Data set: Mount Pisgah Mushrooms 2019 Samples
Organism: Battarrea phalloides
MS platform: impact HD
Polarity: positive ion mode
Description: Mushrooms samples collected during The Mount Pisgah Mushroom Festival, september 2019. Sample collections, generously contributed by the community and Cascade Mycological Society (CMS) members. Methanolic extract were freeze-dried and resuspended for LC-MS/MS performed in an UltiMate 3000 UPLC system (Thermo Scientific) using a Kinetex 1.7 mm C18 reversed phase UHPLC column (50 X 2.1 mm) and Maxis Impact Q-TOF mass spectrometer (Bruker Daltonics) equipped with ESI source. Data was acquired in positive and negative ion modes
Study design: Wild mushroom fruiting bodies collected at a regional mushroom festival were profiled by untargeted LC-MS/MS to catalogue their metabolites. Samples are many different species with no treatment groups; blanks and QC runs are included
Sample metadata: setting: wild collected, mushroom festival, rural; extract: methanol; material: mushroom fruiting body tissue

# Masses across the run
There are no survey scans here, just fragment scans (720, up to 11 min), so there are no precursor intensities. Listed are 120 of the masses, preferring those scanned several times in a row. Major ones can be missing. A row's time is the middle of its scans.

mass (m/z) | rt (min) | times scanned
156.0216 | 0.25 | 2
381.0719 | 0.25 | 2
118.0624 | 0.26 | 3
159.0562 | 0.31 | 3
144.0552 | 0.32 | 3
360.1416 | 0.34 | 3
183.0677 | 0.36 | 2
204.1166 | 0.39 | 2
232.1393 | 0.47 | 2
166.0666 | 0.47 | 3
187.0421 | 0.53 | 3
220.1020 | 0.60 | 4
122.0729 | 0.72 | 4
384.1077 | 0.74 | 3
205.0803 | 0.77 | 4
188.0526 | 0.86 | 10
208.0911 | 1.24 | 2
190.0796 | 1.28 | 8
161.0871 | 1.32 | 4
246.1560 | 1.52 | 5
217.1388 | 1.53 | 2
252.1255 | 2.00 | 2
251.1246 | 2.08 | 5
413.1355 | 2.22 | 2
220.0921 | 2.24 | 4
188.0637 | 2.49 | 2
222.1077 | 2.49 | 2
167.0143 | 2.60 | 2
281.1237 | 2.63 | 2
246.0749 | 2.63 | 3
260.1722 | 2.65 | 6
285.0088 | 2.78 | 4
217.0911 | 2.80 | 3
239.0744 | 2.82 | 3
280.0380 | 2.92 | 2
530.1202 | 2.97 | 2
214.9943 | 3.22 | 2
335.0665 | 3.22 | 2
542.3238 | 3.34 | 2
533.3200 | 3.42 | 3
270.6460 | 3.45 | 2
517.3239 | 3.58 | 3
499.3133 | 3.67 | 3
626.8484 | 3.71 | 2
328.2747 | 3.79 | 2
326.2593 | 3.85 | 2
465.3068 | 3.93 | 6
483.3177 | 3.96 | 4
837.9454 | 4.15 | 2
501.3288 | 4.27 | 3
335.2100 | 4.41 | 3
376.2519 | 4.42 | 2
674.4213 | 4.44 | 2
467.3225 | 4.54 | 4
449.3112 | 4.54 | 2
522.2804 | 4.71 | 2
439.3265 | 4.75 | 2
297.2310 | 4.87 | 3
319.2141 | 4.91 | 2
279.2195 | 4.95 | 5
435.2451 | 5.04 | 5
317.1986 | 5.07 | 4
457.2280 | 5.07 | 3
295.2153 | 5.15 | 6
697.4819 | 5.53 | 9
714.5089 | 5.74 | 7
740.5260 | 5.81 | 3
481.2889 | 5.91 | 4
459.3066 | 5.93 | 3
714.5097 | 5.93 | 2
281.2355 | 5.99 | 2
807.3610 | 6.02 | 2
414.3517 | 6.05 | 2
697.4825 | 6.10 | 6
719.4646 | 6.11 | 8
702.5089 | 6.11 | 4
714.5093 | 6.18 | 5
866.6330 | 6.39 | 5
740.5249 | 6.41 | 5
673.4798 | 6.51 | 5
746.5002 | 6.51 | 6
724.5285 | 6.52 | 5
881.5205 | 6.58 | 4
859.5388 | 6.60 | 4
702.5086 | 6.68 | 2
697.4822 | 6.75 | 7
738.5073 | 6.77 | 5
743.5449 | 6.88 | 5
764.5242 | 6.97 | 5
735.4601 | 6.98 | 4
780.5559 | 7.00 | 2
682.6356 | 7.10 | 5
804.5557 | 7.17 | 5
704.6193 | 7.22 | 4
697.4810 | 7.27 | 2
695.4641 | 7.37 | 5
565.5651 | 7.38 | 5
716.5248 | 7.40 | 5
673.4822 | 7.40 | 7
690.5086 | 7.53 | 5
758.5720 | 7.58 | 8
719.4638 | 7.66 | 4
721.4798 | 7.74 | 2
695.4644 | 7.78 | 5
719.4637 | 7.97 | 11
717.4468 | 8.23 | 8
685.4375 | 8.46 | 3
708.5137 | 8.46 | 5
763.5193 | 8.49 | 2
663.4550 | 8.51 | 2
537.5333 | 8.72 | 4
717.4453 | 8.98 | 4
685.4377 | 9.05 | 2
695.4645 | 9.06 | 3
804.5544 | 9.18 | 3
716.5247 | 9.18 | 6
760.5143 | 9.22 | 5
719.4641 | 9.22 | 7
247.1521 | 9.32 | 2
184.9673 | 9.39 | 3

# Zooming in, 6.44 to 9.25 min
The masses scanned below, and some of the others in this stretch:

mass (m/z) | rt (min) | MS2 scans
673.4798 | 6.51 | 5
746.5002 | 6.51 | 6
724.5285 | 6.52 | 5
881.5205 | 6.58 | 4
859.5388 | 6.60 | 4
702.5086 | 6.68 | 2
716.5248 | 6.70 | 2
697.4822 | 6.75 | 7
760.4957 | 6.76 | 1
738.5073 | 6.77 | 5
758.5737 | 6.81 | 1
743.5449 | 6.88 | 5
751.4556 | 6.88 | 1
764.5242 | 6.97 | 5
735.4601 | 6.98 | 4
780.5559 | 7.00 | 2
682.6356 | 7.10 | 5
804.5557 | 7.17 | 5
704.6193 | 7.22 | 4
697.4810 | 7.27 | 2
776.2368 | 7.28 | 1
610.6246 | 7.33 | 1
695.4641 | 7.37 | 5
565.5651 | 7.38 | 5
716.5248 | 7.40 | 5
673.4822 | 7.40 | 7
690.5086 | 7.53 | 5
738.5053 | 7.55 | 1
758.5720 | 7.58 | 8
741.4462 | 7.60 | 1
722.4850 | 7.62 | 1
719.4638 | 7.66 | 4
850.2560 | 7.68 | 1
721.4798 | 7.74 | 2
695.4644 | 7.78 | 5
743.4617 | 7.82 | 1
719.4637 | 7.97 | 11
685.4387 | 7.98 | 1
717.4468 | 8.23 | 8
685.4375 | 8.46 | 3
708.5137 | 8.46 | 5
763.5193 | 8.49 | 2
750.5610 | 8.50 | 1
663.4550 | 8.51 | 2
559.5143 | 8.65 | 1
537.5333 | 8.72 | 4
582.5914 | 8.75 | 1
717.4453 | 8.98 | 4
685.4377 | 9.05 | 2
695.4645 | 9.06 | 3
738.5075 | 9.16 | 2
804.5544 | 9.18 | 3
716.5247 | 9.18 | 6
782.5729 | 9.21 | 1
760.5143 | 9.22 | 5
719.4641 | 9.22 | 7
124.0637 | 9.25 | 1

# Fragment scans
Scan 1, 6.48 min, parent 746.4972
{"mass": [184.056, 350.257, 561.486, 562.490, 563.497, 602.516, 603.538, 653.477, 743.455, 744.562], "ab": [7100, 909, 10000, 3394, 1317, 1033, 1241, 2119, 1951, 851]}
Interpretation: phosphatidylserine; PS 33:2; C39H72NO10P; [M+H]+. Only the total of carbons and double bonds is known.
Peak assignments: 561.486 C36H65O4+; 602.516 C38H68NO4+; 653.477 C34H70O9P+ (C5H3NO lost)

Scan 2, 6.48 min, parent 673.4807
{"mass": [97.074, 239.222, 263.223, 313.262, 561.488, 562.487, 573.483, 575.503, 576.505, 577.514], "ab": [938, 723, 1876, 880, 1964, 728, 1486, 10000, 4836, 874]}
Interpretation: Likely formula C37H69O8P ([M+H]+, ion C37H70O8P+). Confidence 0.92. Likely class: Glycerophospholipids.
Peak assignments: 263.223 C14H31O4+; 561.488 C36H65O4+; 575.503 C37H67O4+ (H3PO4 lost)

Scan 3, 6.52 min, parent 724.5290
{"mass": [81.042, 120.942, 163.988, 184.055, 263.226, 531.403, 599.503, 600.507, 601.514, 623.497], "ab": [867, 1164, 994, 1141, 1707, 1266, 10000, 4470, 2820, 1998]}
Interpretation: Tentative composition C41H75NO7P+. Confidence 0.78.
Peak assignments: 599.503 C39H67O4+

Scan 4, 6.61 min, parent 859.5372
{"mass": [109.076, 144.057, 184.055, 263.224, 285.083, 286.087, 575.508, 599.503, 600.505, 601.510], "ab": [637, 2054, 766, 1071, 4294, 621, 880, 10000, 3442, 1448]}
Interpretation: Likely formula C45H79O13P ([M+H]+, ion C45H80O13P+). Confidence 0.75. Likely class: Glycerophospholipids.
Peak assignments: 144.057 C10H8O+•; 599.503 C39H67O4+

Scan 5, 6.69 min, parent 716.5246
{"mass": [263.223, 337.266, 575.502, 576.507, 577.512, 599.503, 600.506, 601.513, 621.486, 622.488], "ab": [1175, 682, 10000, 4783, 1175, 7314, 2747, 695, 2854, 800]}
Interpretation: Lipid: PE 34:2 (C39H74NO8P, [M+H]+).
Peak assignments: 263.223 C17H29NO+•; 575.502 C37H67O4+; 621.486 C34H70O7P+ (C5H5NO lost)

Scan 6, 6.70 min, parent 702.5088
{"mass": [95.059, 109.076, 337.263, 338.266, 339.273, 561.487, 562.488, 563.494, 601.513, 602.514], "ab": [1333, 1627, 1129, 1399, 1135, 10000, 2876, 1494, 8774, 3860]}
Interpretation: Fragments are those of a phosphatidylethanolamine. Mass fits PE 33:2, C38H72NO8P, as [M+H]+. Only the total of carbons and double bonds is known.
Peak assignments: 337.263 C20H35NO3+•; 561.487 C36H65O4+; 602.514 C38H68NO4+

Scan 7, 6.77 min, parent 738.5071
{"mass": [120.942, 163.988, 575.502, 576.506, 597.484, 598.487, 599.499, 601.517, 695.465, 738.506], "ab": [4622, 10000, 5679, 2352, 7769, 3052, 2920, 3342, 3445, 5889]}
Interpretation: Comes out with scan 5, and the two masses fit one molecule, C39H74NO8P, as [M+H]+ there and [M+Na]+ here. So this ion is probably C39H74NNaO8P+.
Peak assignments: 597.484 C37H66NaO4+; 599.499 C37H68NaO4+; 601.517 C37H70NaO4+; 695.465 C37H69NaO8P+ (C2H5N lost); 738.506 precursor

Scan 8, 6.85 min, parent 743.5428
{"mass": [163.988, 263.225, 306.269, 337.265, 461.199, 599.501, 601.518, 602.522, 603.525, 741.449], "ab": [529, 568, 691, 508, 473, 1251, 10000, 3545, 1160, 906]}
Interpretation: Tentative composition C41H77NO8P+. Confidence 0.89. Likely class: Glycerophospholipids. The selected precursor is its M+1 isotope peak.

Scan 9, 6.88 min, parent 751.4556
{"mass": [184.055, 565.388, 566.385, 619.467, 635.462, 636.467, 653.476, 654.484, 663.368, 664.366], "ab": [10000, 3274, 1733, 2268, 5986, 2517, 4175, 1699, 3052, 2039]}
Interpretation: Tentative composition C39H69NaO10P+. This ion alone may not settle the call.

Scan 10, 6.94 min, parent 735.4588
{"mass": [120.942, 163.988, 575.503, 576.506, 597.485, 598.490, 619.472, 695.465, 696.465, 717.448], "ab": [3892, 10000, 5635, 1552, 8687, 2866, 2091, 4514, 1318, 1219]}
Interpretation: Tentative composition C39H69NaO9P+. This scan alone may not settle the call.

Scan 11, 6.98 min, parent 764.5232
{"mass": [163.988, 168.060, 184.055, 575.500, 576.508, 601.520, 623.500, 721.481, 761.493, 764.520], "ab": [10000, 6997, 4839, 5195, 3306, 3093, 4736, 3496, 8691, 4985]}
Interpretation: Tentative composition C43H75NO8P+.

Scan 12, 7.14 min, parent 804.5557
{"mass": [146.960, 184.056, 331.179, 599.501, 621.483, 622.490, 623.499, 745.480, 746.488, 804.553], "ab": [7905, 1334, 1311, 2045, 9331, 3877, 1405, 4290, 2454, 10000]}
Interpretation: A weak lead: PC 36:4, C44H80NO8P, [M+Na]+. This scan alone may not settle the call. Confidence 0.58.
Peak assignments: 745.480 C41H71NaO8P+ (C3H9N lost); 746.488 C41H72NaO8P+•; 804.553 precursor

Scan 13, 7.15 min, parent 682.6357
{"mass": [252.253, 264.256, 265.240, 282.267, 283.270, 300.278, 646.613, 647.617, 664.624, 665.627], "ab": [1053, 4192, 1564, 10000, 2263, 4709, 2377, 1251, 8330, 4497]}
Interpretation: Tentative composition C42H84NO5+.

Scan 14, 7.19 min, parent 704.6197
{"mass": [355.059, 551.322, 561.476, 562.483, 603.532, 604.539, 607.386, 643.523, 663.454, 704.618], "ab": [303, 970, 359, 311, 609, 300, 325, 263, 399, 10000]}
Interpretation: Tentative composition C42H83NNaO5+. This ion alone may not settle the call.

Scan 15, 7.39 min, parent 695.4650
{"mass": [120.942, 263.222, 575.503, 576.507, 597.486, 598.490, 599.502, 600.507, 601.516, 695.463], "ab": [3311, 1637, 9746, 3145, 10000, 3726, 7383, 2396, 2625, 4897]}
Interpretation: Likely the lipid PA 34:2 (C37H69O8P, [M+Na]+). This scan alone may not settle the call. Confidence 0.85.
Peak assignments: 263.222 C14H31O4+; 575.503 C35H68NaO4+; 597.486 C37H66NaO4+ (H3PO4 lost); 599.502 C37H68NaO4+ (HO4P lost); 695.463 precursor

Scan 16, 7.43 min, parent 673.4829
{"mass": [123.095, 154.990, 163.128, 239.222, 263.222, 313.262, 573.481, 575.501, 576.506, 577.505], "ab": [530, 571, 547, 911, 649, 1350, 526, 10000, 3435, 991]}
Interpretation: Comes out with scan 15, and together they fit one molecule, C37H69O8P, as [M+Na]+ there and [M+H]+ here. The ion is then C37H70O8P+.
Peak assignments: 263.222 C14H31O4+; 575.501 C37H67O4+ (H3PO4 lost)

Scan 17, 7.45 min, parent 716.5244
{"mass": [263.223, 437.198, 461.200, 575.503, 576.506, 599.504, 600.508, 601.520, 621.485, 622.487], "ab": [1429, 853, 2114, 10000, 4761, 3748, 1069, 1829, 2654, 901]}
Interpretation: phosphatidylethanolamine; PE 34:2; C39H74NO8P; [M+H]+. Sum composition; the individual chains are not resolved.
Peak assignments: 263.223 C17H29NO+•; 575.503 C37H67O4+; 621.485 C34H70O7P+ (C5H5NO lost)

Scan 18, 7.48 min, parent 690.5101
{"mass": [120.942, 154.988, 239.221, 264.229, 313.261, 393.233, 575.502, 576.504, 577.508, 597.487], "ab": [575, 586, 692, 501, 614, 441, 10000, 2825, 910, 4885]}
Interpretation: Tentative composition C37H73NO8P+. Confidence 0.73. Likely class: Glycerophospholipids.
Peak assignments: 154.988 C6H4O3P+; 597.487 C32H70O7P+ (C5H3NO lost)

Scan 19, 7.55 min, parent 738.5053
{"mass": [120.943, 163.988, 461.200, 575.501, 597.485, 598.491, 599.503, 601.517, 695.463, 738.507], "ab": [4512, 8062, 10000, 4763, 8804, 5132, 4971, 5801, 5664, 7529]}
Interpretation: Tentative composition C41H73NO8P+. This scan alone may not settle the call.

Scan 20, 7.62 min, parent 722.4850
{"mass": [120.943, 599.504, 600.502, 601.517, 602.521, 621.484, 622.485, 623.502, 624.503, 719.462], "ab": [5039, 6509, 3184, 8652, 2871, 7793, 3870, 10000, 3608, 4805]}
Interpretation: No annotation.

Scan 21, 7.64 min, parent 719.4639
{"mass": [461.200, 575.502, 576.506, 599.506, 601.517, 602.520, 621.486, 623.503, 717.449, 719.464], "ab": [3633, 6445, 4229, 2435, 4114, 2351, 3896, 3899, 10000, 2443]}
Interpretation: Tentative composition C39H69NaO8P+.

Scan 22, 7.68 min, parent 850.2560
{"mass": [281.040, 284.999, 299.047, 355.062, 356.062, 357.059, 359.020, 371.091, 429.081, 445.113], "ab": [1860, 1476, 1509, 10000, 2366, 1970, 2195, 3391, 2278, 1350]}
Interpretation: Tentative composition C42H44NO18+. This ion alone may not settle the call. Confidence 0.88.
Peak assignments: 357.059 C18H13O8+; 371.091 C23H15O5+; 429.081 C21H17O10+; 445.113 C22H21O10+

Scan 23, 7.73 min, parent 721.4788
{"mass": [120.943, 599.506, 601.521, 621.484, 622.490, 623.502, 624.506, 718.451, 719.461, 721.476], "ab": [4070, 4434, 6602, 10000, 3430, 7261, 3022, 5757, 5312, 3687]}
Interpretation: Tentative composition C39H71NaO8P+.

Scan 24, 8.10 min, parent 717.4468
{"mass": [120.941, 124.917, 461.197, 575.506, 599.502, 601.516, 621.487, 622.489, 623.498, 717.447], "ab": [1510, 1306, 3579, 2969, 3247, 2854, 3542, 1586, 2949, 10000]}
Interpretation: Tentative composition C39H67NaO8P+. This scan alone may not settle the call. Some main peaks are unassigned, so the spectrum may be mixed.

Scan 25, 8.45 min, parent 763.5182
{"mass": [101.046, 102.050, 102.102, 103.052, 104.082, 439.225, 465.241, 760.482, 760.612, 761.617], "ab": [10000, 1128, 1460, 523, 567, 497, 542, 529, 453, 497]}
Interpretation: By mass alone: 104.082 C3H10N3O+, 102.102 C4H12N3+.

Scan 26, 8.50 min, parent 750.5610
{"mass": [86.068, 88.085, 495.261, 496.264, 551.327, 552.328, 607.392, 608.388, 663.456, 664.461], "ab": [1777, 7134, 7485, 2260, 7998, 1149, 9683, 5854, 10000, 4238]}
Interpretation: Candidate ion formulas, none certain: C47H77NO4P+ 0.08.

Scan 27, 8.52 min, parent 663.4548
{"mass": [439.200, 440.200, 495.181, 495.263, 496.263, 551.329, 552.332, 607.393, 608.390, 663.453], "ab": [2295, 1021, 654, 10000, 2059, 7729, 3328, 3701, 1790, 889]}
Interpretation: [M+H]+ of C42H63O4P, probably Tris(2,4-di-tert-butylphenyl)phosphate, CC(C)(C)c1ccc(OP(=O)(Oc2ccc(C(C)(C)C)cc2C(C)(C)C)Oc2ccc(C(C)(C)C)cc2C(C)(C)C)c(C(C)(C)C)c1. Confidence 0.84. Likely class: Organic phosphoric acids and derivatives.
Peak assignments: 495.263 C30H40O4P+; 551.329 C34H48O4P+; 607.393 C38H56O4P+ (C4H8 lost); 663.453 precursor
Ranked candidates for C42H63O4P [M+H]+: Tris(2,4-di-tert-butylphenyl)phosphate, CC(C)(C)c1ccc(OP(=O)(Oc2ccc(C(C)(C)C)cc2C(C)(C)C)Oc2ccc(C(C)(C)C)cc2C(C)(C)C)c(C(C)(C)C)c1 0.84; other 0.16

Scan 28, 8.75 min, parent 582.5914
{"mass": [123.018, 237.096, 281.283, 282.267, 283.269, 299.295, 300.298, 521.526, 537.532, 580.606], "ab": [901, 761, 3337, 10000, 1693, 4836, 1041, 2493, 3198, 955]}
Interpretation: Precursor loses C2H7N to 537.532. By mass alone: 123.018 C5H3N2O2+.

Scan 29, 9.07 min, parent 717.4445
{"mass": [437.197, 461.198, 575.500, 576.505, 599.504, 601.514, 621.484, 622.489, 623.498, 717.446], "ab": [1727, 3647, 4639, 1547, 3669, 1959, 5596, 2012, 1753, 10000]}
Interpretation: Tentative composition C39H67NaO8P+. This scan alone may not settle the call.

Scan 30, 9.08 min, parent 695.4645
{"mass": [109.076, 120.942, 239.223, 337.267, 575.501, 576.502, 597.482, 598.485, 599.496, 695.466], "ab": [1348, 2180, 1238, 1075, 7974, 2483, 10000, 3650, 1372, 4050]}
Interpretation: Likely the lipid PA 34:2 (C37H69O8P, [M+Na]+). Confidence 0.89.
Peak assignments: 575.501 C35H68NaO4+; 597.482 C37H66NaO4+ (H3PO4 lost); 695.466 precursor

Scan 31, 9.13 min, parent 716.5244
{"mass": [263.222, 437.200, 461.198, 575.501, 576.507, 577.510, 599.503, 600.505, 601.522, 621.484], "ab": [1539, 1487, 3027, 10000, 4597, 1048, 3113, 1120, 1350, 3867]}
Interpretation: Level 3: PE 34:2 | C39H74NO8P | [M+H]+. Only the total of carbons and double bonds is known.
Peak assignments: 263.222 C14H31O4+; 575.501 C37H67O4+; 621.484 C34H70O7P+ (C5H5NO lost)

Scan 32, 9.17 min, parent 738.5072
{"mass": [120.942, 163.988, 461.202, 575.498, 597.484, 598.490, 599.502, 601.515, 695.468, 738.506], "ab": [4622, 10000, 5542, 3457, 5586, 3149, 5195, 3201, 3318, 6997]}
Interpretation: Appears at about the same time as scan 31, and together they fit one molecule, C39H74NO8P, as [M+H]+ there and [M+Na]+ here. Likely the lipid PE 34:2 (C39H74NO8P, [M+Na]+). This ion alone may not settle the call. Confidence 0.74.
Peak assignments: 597.484 C37H66NaO4+; 599.502 C37H68NaO4+; 601.515 C37H70NaO4+; 738.506 precursor

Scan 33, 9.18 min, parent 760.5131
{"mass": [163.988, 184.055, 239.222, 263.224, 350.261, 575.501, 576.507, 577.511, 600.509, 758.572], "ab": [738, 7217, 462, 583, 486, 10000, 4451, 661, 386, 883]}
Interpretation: [M+H]+ of PS 34:2, C40H74NO10P (rule-based lipid annotation). Sum composition; the individual chains are not resolved.
Peak assignments: 575.501 C37H67O4+

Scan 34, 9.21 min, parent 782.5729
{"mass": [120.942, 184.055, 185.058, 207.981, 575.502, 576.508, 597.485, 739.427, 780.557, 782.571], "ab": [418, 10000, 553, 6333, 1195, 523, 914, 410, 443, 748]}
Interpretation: Tentative composition C44H81NO8P+. This ion alone may not settle the call. Some main peaks are unassigned, so the spectrum may be mixed.

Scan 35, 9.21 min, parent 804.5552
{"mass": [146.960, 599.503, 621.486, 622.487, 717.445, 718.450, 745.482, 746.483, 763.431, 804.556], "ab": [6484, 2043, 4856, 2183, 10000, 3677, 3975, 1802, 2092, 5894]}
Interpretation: A weak lead: PC 36:4, C44H80NO8P, [M+Na]+. Confidence 0.67.
Peak assignments: 717.445 C39H67NaO8P+ (C5H13N lost); 804.556 precursor

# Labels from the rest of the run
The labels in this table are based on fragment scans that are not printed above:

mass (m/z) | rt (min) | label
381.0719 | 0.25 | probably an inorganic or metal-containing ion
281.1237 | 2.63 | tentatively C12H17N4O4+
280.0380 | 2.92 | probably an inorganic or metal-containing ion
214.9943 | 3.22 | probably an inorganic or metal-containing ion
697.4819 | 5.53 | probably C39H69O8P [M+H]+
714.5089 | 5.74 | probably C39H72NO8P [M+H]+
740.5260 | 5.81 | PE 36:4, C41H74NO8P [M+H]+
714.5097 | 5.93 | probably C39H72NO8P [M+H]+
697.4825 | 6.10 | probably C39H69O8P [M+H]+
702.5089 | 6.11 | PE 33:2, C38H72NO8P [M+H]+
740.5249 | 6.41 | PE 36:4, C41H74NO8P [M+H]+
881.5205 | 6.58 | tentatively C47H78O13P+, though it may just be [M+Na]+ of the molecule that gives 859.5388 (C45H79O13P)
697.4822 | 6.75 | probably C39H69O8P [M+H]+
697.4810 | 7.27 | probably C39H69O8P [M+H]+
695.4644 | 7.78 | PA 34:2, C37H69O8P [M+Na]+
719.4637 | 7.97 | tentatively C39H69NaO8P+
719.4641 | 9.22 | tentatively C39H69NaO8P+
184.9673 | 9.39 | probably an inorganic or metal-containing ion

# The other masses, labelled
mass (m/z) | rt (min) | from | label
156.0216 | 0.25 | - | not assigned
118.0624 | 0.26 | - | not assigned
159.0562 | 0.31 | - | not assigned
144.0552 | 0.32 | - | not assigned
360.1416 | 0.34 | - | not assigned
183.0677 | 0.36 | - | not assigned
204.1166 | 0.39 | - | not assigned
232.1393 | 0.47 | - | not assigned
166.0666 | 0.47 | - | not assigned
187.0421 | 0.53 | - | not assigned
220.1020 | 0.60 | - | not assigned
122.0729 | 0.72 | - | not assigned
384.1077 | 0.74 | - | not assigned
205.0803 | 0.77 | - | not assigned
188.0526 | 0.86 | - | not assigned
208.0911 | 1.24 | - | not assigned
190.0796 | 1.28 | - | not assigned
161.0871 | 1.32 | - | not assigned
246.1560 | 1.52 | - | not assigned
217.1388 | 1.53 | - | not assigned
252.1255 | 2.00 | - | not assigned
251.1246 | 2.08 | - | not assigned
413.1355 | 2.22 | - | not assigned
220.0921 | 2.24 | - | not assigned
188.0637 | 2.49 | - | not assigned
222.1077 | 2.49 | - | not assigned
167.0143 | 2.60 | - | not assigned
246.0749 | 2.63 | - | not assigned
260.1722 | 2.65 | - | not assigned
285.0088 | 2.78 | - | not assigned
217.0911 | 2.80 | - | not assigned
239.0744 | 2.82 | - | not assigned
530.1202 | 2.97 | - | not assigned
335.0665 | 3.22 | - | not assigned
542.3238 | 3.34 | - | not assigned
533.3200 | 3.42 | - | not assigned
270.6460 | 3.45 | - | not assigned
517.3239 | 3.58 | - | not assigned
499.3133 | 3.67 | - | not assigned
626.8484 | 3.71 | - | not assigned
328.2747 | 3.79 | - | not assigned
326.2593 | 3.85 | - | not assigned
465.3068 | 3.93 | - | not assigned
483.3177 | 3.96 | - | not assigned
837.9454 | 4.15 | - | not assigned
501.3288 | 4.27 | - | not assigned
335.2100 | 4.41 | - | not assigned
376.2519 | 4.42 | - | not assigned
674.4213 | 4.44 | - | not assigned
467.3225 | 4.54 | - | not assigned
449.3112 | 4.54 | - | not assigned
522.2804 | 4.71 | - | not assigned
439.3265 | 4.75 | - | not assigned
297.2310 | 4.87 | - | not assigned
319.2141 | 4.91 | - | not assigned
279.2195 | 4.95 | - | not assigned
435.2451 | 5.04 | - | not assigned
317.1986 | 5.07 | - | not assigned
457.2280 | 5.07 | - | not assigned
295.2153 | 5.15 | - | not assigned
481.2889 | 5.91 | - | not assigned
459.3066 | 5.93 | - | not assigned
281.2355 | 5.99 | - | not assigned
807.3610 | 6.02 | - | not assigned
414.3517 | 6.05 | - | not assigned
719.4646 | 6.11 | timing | probably [M+Na]+ of the molecule that gives 697.4825 (C39H69O8P)
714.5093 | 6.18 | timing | probably [M+NH4]+ of the molecule that gives 697.4825 (C39H69O8P)
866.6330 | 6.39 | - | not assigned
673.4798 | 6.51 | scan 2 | probably C37H69O8P [M+H]+
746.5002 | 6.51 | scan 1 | PS 33:2, C39H72NO10P [M+H]+
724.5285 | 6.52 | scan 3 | tentatively C41H75NO7P+
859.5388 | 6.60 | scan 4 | probably C45H79O13P [M+H]+
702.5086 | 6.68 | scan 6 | PE 33:2, C38H72NO8P [M+H]+
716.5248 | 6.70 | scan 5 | PE 34:2, C39H74NO8P [M+H]+
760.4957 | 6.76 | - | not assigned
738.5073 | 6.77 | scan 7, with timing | probably [M+Na]+ of the molecule that gives 716.5248 (PE 34:2)
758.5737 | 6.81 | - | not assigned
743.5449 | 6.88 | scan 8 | perhaps an isotope peak of C41H77NO8P+
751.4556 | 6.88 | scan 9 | tentatively C39H69NaO10P+
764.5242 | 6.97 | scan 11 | tentatively C43H75NO8P+
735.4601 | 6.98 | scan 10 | tentatively C39H69NaO9P+
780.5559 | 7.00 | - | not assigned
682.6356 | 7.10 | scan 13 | tentatively C42H84NO5+
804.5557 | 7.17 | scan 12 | tentatively PC 36:4, C44H80NO8P [M+Na]+
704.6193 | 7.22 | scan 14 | tentatively C42H83NNaO5+
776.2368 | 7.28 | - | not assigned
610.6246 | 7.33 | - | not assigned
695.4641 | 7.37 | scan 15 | likely PA 34:2, C37H69O8P [M+Na]+
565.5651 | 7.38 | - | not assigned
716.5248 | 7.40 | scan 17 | PE 34:2, C39H74NO8P [M+H]+
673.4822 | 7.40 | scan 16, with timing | probably [M+H]+ of the molecule that gives 695.4641 (likely PA 34:2)
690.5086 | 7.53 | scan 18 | tentatively C37H73NO8P+
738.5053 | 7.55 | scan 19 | tentatively C41H73NO8P+
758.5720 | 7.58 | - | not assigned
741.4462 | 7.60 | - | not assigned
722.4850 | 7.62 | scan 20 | not assigned
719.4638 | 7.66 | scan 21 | tentatively C39H69NaO8P+
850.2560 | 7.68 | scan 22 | tentatively C42H44NO18+
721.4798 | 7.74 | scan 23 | tentatively C39H71NaO8P+
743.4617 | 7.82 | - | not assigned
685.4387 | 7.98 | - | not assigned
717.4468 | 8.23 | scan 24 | tentatively C39H67NaO8P+ (the spectrum may be mixed)
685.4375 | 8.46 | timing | probably [M+Na]+ of the molecule that gives 663.4550 (likely Tris(2,4-di-tert-butylphenyl)phosphate), usually a lab contaminant
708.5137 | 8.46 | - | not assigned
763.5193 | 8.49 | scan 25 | not assigned
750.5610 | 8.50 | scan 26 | not assigned
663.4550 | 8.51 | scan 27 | likely Tris(2,4-di-tert-butylphenyl)phosphate, C42H63O4P [M+H]+, usually a lab contaminant
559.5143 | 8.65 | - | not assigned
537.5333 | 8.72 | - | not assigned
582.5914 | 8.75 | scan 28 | not assigned
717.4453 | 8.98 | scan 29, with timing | tentatively C39H67NaO8P+, though it may just be [M+2Na-H]+ of the molecule that gives 695.4645 (likely PA 34:2)
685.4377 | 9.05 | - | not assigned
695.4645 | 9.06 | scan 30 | likely PA 34:2, C37H69O8P [M+Na]+
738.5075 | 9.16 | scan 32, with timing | probably [M+Na]+ of the molecule that gives 716.5247 (PE 34:2)
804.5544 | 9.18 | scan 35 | tentatively PC 36:4, C44H80NO8P [M+Na]+
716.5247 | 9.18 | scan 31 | PE 34:2, C39H74NO8P [M+H]+
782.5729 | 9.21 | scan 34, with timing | probably [M+H]+ of the molecule that gives 804.5544 (tentatively PC 36:4)
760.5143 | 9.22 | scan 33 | PS 34:2, C40H74NO10P [M+H]+
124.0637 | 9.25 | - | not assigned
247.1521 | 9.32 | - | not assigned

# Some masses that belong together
- At 6.10 min, 3 masses probably come from one molecule, C39H69O8P: 697.4825 [M+H]+, 719.4646 [M+Na]+ and 714.5093 [M+NH4]+.
- At 6.70 min, 2 masses probably come from one molecule, PE 34:2 (C39H74NO8P): 716.5248 [M+H]+ and 738.5073 [M+Na]+.
- At 7.37 min, 2 masses probably come from one molecule, likely PA 34:2 (C37H69O8P): 695.4641 [M+Na]+ and 673.4822 [M+H]+.
- At 8.51 min, 2 masses probably come from one molecule, likely Tris(2,4-di-tert-butylphenyl)phosphate (C42H63O4P), usually a lab contaminant: 663.4550 [M+H]+ and 685.4375 [M+Na]+.
- At 9.18 min, 2 masses probably come from one molecule, tentatively PC 36:4 (C44H80NO8P): 804.5544 [M+Na]+ and 782.5729 [M+H]+.
- At 9.18 min, 2 masses probably come from one molecule, PE 34:2 (C39H74NO8P): 716.5247 [M+H]+ and 738.5075 [M+Na]+.